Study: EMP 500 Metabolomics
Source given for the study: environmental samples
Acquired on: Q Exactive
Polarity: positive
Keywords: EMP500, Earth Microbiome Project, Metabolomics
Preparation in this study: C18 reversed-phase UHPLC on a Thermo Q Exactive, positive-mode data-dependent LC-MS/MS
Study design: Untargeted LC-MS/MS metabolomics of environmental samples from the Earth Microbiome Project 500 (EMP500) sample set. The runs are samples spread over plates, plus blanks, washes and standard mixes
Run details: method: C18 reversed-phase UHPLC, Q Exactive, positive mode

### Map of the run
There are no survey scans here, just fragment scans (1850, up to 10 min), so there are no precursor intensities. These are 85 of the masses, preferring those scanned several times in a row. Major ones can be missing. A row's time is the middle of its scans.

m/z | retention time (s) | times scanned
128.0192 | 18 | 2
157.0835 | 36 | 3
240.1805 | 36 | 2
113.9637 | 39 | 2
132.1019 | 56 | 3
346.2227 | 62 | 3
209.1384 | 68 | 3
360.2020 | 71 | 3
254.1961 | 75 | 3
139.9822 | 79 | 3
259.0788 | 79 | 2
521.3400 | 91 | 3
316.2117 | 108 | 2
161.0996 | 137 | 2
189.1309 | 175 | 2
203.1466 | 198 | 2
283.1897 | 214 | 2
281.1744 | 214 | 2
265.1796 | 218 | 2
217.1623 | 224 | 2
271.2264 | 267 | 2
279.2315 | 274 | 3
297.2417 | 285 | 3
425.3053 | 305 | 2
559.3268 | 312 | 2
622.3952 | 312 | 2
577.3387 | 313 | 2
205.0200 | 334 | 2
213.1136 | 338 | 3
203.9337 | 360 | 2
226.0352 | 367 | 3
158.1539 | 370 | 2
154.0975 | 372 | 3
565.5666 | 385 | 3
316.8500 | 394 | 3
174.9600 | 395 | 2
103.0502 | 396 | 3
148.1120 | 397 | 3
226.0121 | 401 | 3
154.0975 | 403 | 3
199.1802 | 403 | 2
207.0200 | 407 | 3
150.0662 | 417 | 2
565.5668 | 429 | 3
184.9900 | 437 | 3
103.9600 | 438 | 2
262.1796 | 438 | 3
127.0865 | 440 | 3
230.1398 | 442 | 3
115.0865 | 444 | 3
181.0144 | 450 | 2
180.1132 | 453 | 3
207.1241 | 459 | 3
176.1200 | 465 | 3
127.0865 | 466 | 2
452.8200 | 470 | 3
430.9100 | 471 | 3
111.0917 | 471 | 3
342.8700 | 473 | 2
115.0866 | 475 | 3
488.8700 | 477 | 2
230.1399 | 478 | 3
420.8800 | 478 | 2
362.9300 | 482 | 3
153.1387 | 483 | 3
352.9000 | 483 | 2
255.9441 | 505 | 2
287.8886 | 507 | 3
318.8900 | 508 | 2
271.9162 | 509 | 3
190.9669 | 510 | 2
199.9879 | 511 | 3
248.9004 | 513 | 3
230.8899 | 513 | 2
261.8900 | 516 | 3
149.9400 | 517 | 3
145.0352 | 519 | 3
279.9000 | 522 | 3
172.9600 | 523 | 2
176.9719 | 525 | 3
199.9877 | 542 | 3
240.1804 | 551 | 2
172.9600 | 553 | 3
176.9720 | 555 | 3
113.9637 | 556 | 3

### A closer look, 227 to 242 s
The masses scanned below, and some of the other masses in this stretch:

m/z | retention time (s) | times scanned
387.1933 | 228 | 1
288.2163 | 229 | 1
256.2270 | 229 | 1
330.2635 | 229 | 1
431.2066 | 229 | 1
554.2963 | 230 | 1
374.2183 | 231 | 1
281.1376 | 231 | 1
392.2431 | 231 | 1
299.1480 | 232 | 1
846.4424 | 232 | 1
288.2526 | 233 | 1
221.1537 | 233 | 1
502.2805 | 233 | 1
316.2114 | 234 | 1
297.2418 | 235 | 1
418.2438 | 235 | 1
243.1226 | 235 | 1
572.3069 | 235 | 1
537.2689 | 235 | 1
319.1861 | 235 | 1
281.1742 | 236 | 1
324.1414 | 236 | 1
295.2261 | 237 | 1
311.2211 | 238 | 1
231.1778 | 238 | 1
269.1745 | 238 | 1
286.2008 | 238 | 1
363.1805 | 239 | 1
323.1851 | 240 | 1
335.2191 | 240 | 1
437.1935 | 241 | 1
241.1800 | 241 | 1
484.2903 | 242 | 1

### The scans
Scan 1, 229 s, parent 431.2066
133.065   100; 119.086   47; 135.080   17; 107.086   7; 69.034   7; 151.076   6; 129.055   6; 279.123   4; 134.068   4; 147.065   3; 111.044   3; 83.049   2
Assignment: Ion formula probably C24H31O7+.
Annotated peaks:
  m/z 69.034 C4H5O+
  m/z 107.086 C8H11+
  m/z 119.086 C9H11+
  m/z 129.055 C6H9O3+
  m/z 133.065 C9H9O+
  m/z 135.080 C9H11O+
  m/z 151.076 C9H11O2+
  m/z 279.123 C15H19O5+

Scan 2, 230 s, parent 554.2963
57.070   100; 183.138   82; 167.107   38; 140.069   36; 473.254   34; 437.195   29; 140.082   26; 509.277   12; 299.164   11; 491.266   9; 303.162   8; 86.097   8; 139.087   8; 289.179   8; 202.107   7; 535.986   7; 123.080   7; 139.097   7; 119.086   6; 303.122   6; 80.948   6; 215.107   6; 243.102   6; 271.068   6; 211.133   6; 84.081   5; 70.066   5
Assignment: Ion formula probably C28H44NO10+. Another ion of the same compound would help confirm this.
Annotated peaks:
  m/z 57.070 C4H9+
  m/z 119.086 C9H11+
  m/z 123.080 C8H11O+
  m/z 167.107 C10H15O2+
  m/z 183.138 C11H19O2+
  m/z 202.107 C9H16NO4+
  m/z 211.133 C12H19O3+
  m/z 215.107 C14H15O2+
  m/z 243.102 C15H15O3+
  m/z 289.179 C18H25O3+
  m/z 299.164 C19H23O3+
  m/z 303.122 C17H19O5+
  m/z 437.195 C26H29O6+
  m/z 473.254 C27H37O7+
  m/z 491.266 C27H39O8+ loss of CH5NO2
  m/z 509.277 C27H41O9+ loss of CH3NO

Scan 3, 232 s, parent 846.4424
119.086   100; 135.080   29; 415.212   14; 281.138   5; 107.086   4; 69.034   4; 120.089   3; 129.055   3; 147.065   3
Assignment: Ion formula probably C48H64NO12+. Another ion of the same compound would help confirm this.
Annotated peaks:
  m/z 107.086 C8H11+
  m/z 119.086 C9H11+
  m/z 135.080 C9H11O+
  m/z 281.138 C15H21O5+
  m/z 415.212 C24H31O6+

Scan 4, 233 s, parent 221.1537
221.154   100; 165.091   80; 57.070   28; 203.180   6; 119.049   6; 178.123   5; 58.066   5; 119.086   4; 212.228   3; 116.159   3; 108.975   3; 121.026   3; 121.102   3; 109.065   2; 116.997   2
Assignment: Likely formula C14H20O2 ([M+H]+, ion C14H21O2+).
Annotated peaks:
  m/z 57.070 C4H9+
  m/z 119.049 C8H7O+
  m/z 119.086 C9H11+
  m/z 165.091 C10H13O2+ loss of C4H8
  m/z 221.154 C14H21O2+ (precursor)
Ranked candidates for C14H20O2 [M+H]+:
  21% 2,2,5,7,8-Pentamethyl-6-chromanol, Cc1c(C)c2c(c(C)c1O)CCC(C)(C)O2
  6% 2,2,5,6,8-pentamethyl-3,4-dihydrochromen-7-ol, Cc1c(C)c2c(c(C)c1O)OC(C)(C)CC2
  4% 2,4,4,5,7-pentamethyl-2,3-dihydrochromen-6-ol, Cc1cc2c(c(C)c1O)C(C)(C)CC(C)O2
  3% butyl 4-propan-2-ylbenzoate, CCCCOC(=O)c1ccc(C(C)C)cc1
  66% other

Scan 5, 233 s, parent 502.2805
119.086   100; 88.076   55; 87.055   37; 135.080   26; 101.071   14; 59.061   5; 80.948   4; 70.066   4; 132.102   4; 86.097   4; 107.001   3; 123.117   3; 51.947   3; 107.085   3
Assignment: Tentative formulas, best first: C29H36N5O3+, score 0.10. Low-mass fragments fit 119.086 C9H11+, 101.071 C4H9N2O+, 88.076 C4H10NO+, 87.055 C3H7N2O+.

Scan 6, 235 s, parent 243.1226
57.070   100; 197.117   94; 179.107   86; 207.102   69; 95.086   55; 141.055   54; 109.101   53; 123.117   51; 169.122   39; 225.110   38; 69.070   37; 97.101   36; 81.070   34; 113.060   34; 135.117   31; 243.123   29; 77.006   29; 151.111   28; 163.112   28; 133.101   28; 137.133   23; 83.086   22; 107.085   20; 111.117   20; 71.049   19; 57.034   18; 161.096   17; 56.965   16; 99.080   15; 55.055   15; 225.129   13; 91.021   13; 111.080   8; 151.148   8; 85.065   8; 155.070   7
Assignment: Ion formula C12H19O5+; adduct and structure open.
Annotated peaks:
  m/z 55.055 C4H7+
  m/z 57.034 C3H5O+
  m/z 57.070 C4H9+
  m/z 69.070 C5H9+
  m/z 71.049 C4H7O+
  m/z 81.070 C6H9+
  m/z 83.086 C6H11+
  m/z 85.065 C5H9O+
  m/z 95.086 C7H11+
  m/z 97.101 C7H13+
  m/z 99.080 C6H11O+
  m/z 107.085 C8H11+
  m/z 109.101 C8H13+
  m/z 111.080 C7H11O+
  m/z 111.117 C8H15+
  m/z 113.060 C6H9O2+
  m/z 123.117 C9H15+
  m/z 133.101 C10H13+
  m/z 135.117 C10H15+
  m/z 137.133 C10H17+
  m/z 141.055 C7H9O3+
  m/z 151.111 C10H15O+ loss of C2H4O4
  m/z 155.070 C8H11O3+ loss of C4H8O2
  m/z 161.096 C11H13O+
  m/z 163.112 C11H15O+ loss of CH4O4
  m/z 169.122 C10H17O2+ loss of C2H2O3
  m/z 179.107 C11H15O2+ loss of CH2O2 + H2O
  m/z 197.117 C11H17O3+ loss of CH2O2
  m/z 207.102 C12H15O3+ loss of 2 H2O
  m/z 243.123 C12H19O5+ (precursor)

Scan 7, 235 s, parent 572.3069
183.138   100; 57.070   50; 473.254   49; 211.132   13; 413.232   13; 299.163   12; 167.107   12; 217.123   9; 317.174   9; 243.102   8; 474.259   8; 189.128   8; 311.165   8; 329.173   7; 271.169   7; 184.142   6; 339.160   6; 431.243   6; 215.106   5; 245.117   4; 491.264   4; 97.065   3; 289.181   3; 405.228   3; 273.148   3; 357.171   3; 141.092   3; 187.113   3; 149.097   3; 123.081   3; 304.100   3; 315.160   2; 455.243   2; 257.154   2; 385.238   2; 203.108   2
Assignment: Ion formula probably C25H50NO11S+. This scan alone may not settle the call.
Annotated peaks:
  m/z 57.070 C4H9+
  m/z 167.107 C10H15O2+
  m/z 183.138 C11H19O2+
  m/z 189.128 C13H17O+
  m/z 211.132 C12H19O3+
  m/z 217.123 C14H17O2+
  m/z 243.102 C15H15O3+
  m/z 245.117 C15H17O3+
  m/z 271.169 C18H23O2+
  m/z 299.163 C19H23O3+
  m/z 311.165 C20H23O3+

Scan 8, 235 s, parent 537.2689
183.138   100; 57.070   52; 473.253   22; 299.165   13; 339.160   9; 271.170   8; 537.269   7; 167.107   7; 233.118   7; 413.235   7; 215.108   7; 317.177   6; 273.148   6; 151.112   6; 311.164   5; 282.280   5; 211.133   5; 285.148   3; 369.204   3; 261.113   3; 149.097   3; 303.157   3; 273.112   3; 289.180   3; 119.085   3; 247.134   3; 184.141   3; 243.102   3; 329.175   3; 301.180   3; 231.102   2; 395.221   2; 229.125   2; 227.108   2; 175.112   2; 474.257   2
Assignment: Likely formula C28H40O10 ([M+H]+, ion C28H41O10+).
Annotated peaks:
  m/z 57.070 C4H9+
  m/z 151.112 C10H15O+
  m/z 167.107 C10H15O2+
  m/z 183.138 C11H19O2+
  m/z 211.133 C12H19O3+
  m/z 215.108 C14H15O2+
  m/z 233.118 C14H17O3+
  m/z 271.170 C18H23O2+
  m/z 273.148 C17H21O3+
  m/z 299.165 C19H23O3+
  m/z 311.164 C20H23O3+
  m/z 317.177 C19H25O4+
  m/z 413.235 C25H33O5+
  m/z 473.253 C27H37O7+ loss of CH2O2 + H2O
  m/z 537.269 C28H41O10+ (precursor)

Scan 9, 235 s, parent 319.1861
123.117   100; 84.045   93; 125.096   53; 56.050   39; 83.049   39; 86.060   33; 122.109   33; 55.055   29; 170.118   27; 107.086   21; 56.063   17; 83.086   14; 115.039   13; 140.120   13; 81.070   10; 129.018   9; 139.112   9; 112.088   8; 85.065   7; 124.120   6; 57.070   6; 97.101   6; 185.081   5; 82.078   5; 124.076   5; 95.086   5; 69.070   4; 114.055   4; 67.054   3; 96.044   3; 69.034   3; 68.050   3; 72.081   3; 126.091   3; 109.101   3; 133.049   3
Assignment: Likely formula C14H23NO6 ([M+NH4]+, ion C14H27N2O6+). Another ion of the same compound would help confirm this.
Annotated peaks:
  m/z 55.055 C4H7+
  m/z 56.050 C3H6N+
  m/z 57.070 C4H9+
  m/z 69.070 C5H9+
  m/z 81.070 C6H9+
  m/z 83.049 C5H7O+
  m/z 83.086 C6H11+
  m/z 84.045 C4H6NO+
  m/z 85.065 C5H9O+
  m/z 86.060 C4H8NO+
  m/z 95.086 C7H11+
  m/z 97.101 C7H13+
  m/z 107.086 C8H11+
  m/z 115.039 C5H7O3+
  m/z 123.117 C9H15+
  m/z 124.076 C7H10NO+
  m/z 125.096 C8H13O+
  m/z 129.018 C5H5O4+
  m/z 139.112 C9H15O+
  m/z 170.118 C9H16NO2+
  m/z 185.081 C9H13O4+

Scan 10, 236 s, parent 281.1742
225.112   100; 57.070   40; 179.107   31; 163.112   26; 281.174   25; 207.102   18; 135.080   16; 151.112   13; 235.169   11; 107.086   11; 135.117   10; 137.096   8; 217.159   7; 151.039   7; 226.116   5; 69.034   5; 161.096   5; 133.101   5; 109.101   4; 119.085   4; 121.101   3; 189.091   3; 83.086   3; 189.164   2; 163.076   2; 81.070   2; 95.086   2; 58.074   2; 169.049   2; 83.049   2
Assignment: Likely formula C16H24O4 ([M+H]+, ion C16H25O4+).
Annotated peaks:
  m/z 57.070 C4H9+
  m/z 69.034 C4H5O+
  m/z 107.086 C8H11+
  m/z 109.101 C8H13+
  m/z 119.085 C9H11+
  m/z 133.101 C10H13+
  m/z 135.080 C9H11O+
  m/z 135.117 C10H15+
  m/z 137.096 C9H13O+
  m/z 151.039 C8H7O3+
  m/z 151.112 C10H15O+
  m/z 161.096 C11H13O+
  m/z 163.112 C11H15O+
  m/z 179.107 C11H15O2+
  m/z 207.102 C12H15O3+ loss of C4H10O
  m/z 217.159 C15H21O+ loss of CH2O2 + H2O
  m/z 225.112 C12H17O4+ loss of C4H8
  m/z 235.169 C15H23O2+ loss of CH2O2
  m/z 281.174 C16H25O4+ (precursor)

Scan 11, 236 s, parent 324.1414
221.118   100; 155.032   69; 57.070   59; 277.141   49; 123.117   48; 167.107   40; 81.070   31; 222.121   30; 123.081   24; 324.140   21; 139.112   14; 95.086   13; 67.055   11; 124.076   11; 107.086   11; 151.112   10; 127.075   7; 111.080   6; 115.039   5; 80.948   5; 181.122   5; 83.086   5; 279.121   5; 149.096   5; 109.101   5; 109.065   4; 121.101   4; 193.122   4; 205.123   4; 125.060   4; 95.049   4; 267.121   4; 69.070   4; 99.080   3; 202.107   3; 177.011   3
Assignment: Appears at about the same time as scan 9, and the two masses fit one molecule, C14H23NO6, as [M+NH4]+ there and [M+Na]+ here. That would make the ion C14H23NNaO6+.
Annotated peaks:
  m/z 57.070 C4H9+
  m/z 67.055 C5H7+
  m/z 81.070 C6H9+
  m/z 83.086 C6H11+
  m/z 95.086 C7H11+
  m/z 107.086 C8H11+
  m/z 109.065 C7H9O+
  m/z 109.101 C8H13+
  m/z 111.080 C7H11O+
  m/z 115.039 C5H7O3+
  m/z 121.101 C9H13+
  m/z 123.081 C8H11O+
  m/z 123.117 C9H15+
  m/z 124.076 C7H10NO+
  m/z 127.075 C7H11O2+
  m/z 139.112 C9H15O+
  m/z 149.096 C10H13O+
  m/z 151.112 C10H15O+
  m/z 155.032 C5H8NaO4+
  m/z 167.107 C10H15O2+
  m/z 181.122 C11H17O2+
  m/z 221.118 C13H17O3+
  m/z 279.121 C13H20NaO5+ loss of CH3NO
  m/z 324.140 C14H23NNaO6+ (precursor)

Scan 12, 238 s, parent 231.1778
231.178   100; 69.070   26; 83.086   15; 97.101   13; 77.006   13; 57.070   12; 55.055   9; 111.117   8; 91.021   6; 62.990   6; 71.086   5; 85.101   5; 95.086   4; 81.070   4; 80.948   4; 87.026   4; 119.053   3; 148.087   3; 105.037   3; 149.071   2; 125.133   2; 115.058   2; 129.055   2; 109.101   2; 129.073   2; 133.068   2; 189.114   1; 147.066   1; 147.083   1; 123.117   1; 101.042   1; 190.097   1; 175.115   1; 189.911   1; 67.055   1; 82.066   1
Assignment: Likely formula C13H26OS ([M+H]+, ion C13H27OS+).
Annotated peaks:
  m/z 55.055 C4H7+
  m/z 57.070 C4H9+
  m/z 62.990 CH3OS+
  m/z 69.070 C5H9+
  m/z 71.086 C5H11+
  m/z 77.006 C2H5OS+
  m/z 81.070 C6H9+
  m/z 83.086 C6H11+
  m/z 85.101 C6H13+
  m/z 87.026 C4H7S+
  m/z 91.021 C3H7OS+
  m/z 95.086 C7H11+
  m/z 97.101 C7H13+
  m/z 101.042 C5H9S+
  m/z 105.037 C4H9OS+
  m/z 109.101 C8H13+
  m/z 111.117 C8H15+
  m/z 115.058 C6H11S+
  m/z 119.053 C5H11OS+
  m/z 123.117 C9H15+
  m/z 125.133 C9H17+
  m/z 129.073 C7H13S+
  m/z 133.068 C6H13OS+ loss of C7H14
  m/z 147.083 C7H15OS+ loss of C6H12
  m/z 231.178 C13H27OS+ (precursor)
Ranked candidates for C13H26OS [M+H]+:
  11% 1-sulfinyltridecane, CCCCCCCCCCCCC=S=O
  89% other

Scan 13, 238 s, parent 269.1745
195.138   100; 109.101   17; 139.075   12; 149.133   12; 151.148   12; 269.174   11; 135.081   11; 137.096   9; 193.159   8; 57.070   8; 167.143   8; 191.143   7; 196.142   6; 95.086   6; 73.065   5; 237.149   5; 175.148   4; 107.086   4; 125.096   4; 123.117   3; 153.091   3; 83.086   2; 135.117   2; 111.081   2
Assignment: Likely formula C15H24O4 ([M+H]+, ion C15H25O4+).
Annotated peaks:
  m/z 57.070 C4H9+
  m/z 73.065 C4H9O+
  m/z 95.086 C7H11+
  m/z 107.086 C8H11+
  m/z 109.101 C8H13+
  m/z 125.096 C8H13O+
  m/z 135.081 C9H11O+
  m/z 137.096 C9H13O+
  m/z 139.075 C8H11O2+
  m/z 149.133 C11H17+
  m/z 151.148 C11H19+
  m/z 167.143 C11H19O+
  m/z 175.148 C13H19+ loss of C2H6O4
  m/z 191.143 C13H19O+ loss of C2H6O3
  m/z 193.159 C13H21O+ loss of C2H4O3
  m/z 195.138 C12H19O2+ loss of C3H6O2
  m/z 237.149 C14H21O3+ loss of CH4O
  m/z 269.174 C15H25O4+ (precursor)

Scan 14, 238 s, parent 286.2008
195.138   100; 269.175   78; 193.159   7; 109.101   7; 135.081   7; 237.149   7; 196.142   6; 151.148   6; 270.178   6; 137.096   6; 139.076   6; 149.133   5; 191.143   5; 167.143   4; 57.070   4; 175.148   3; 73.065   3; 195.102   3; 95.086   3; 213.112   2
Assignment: Comes out with scan 13, and together they fit one molecule, C15H24O4, as [M+H]+ there and [M+NH4]+ here. So this ion is probably C15H28NO4+.
Annotated peaks:
  m/z 109.101 C8H13+
  m/z 135.081 C9H11O+
  m/z 137.096 C9H13O+
  m/z 139.076 C8H11O2+
  m/z 149.133 C11H17+
  m/z 151.148 C11H19+
  m/z 167.143 C11H19O+
  m/z 191.143 C13H19O+
  m/z 193.159 C13H21O+ loss of C2H7NO3
  m/z 195.138 C12H19O2+ loss of C3H9NO2
  m/z 237.149 C14H21O3+
  m/z 269.175 C15H25O4+ loss of NH3

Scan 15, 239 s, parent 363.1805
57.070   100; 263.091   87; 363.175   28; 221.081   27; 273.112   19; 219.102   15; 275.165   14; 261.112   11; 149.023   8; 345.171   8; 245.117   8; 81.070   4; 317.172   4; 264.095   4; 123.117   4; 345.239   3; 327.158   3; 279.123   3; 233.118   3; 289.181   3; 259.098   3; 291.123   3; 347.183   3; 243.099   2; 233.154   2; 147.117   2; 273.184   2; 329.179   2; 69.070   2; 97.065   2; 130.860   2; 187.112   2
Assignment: Likely formula C20H26O6 ([M+H]+, ion C20H27O6+).
Annotated peaks:
  m/z 57.070 C4H9+
  m/z 81.070 C6H9+
  m/z 149.023 C8H5O3+
  m/z 219.102 C13H15O3+
  m/z 221.081 C12H13O4+
  m/z 245.117 C15H17O3+
  m/z 261.112 C15H17O4+
  m/z 263.091 C14H15O5+
  m/z 273.112 C16H17O4+ loss of C4H10O2
  m/z 275.165 C17H23O3+ loss of C3H4O3
  m/z 345.171 C20H25O5+ loss of H2O

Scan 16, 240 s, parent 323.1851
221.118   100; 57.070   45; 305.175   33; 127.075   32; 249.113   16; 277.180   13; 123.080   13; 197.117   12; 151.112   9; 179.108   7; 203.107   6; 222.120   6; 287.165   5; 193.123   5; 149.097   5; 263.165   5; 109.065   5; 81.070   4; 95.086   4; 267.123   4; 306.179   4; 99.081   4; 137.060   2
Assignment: Likely formula C18H26O5 ([M+H]+, ion C18H27O5+).
Annotated peaks:
  m/z 57.070 C4H9+
  m/z 81.070 C6H9+
  m/z 109.065 C7H9O+
  m/z 123.080 C8H11O+
  m/z 127.075 C7H11O2+
  m/z 149.097 C10H13O+
  m/z 151.112 C10H15O+
  m/z 193.123 C12H17O2+
  m/z 197.117 C11H17O3+
  m/z 203.107 C13H15O2+
  m/z 221.118 C13H17O3+
  m/z 249.113 C14H17O4+ loss of C4H10O
  m/z 263.165 C16H23O3+ loss of C2H4O2
  m/z 277.180 C17H25O3+ loss of CH2O2
  m/z 287.165 C18H23O3+ loss of 2 H2O
  m/z 305.175 C18H25O4+ loss of H2O

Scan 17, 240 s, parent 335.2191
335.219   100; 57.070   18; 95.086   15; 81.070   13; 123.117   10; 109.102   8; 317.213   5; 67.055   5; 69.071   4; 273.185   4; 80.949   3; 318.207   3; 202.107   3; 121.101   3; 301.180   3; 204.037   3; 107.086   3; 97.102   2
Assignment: Ion formula probably C18H32NaO4+.
Annotated peaks:
  m/z 57.070 C4H9+
  m/z 67.055 C5H7+
  m/z 69.071 C5H9+
  m/z 81.070 C6H9+
  m/z 95.086 C7H11+
  m/z 97.102 C7H13+
  m/z 107.086 C8H11+
  m/z 109.102 C8H13+
  m/z 121.101 C9H13+
  m/z 123.117 C9H15+
  m/z 335.219 C18H32NaO4+ (precursor)

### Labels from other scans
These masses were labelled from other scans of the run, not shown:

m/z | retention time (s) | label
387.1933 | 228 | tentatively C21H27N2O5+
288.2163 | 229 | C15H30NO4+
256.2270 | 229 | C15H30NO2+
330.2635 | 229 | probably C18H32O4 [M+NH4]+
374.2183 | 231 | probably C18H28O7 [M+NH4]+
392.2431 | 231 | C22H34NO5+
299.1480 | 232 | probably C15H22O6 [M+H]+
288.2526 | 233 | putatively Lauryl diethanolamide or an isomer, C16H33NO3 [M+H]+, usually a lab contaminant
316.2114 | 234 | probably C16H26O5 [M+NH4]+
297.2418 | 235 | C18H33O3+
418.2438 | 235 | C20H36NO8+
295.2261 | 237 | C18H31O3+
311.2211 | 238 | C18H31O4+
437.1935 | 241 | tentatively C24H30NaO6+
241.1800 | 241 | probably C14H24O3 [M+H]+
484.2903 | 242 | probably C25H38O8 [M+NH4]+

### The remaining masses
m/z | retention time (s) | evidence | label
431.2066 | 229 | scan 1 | tentatively C24H31O7+
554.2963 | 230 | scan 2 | tentatively C28H44NO10+
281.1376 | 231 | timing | probably [M+H-H2O]+ of the molecule that gives 299.1480 (C15H22O6)
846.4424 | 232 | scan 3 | tentatively C48H64NO12+
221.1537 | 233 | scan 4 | probably C14H20O2 [M+H]+
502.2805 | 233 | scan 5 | unknown
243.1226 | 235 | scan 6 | C12H19O5+
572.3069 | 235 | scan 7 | tentatively C25H50NO11S+
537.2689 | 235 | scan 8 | probably C28H40O10 [M+H]+
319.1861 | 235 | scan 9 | probably C14H23NO6 [M+NH4]+
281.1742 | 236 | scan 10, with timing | probably [M+H-H2O]+ of the molecule that gives 316.2114 (C16H26O5)
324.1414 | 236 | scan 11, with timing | probably [M+Na]+ of the molecule that gives 319.1861 (C14H23NO6)
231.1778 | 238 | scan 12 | probably C13H26OS [M+H]+
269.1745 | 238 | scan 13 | probably C15H24O4 [M+H]+
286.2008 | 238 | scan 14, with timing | probably [M+NH4]+ of the molecule that gives 269.1745 (C15H24O4)
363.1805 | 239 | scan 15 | probably C20H26O6 [M+H]+
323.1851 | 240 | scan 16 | probably C18H26O5 [M+H]+
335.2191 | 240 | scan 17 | tentatively C18H32NaO4+

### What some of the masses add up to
- At 232 s, 2 masses probably come from one molecule, C15H22O6: 299.1480 [M+H]+ and 281.1376 [M+H-H2O]+.
- At 234 s, 2 masses probably come from one molecule, C16H26O5: 316.2114 [M+NH4]+ and 281.1742 [M+H-H2O]+.
- At 235 s, 2 masses probably come from one molecule, C14H23NO6: 319.1861 [M+NH4]+ and 324.1414 [M+Na]+.
- At 238 s, 2 masses probably come from one molecule, C15H24O4: 269.1745 [M+H]+ and 286.2008 [M+NH4]+.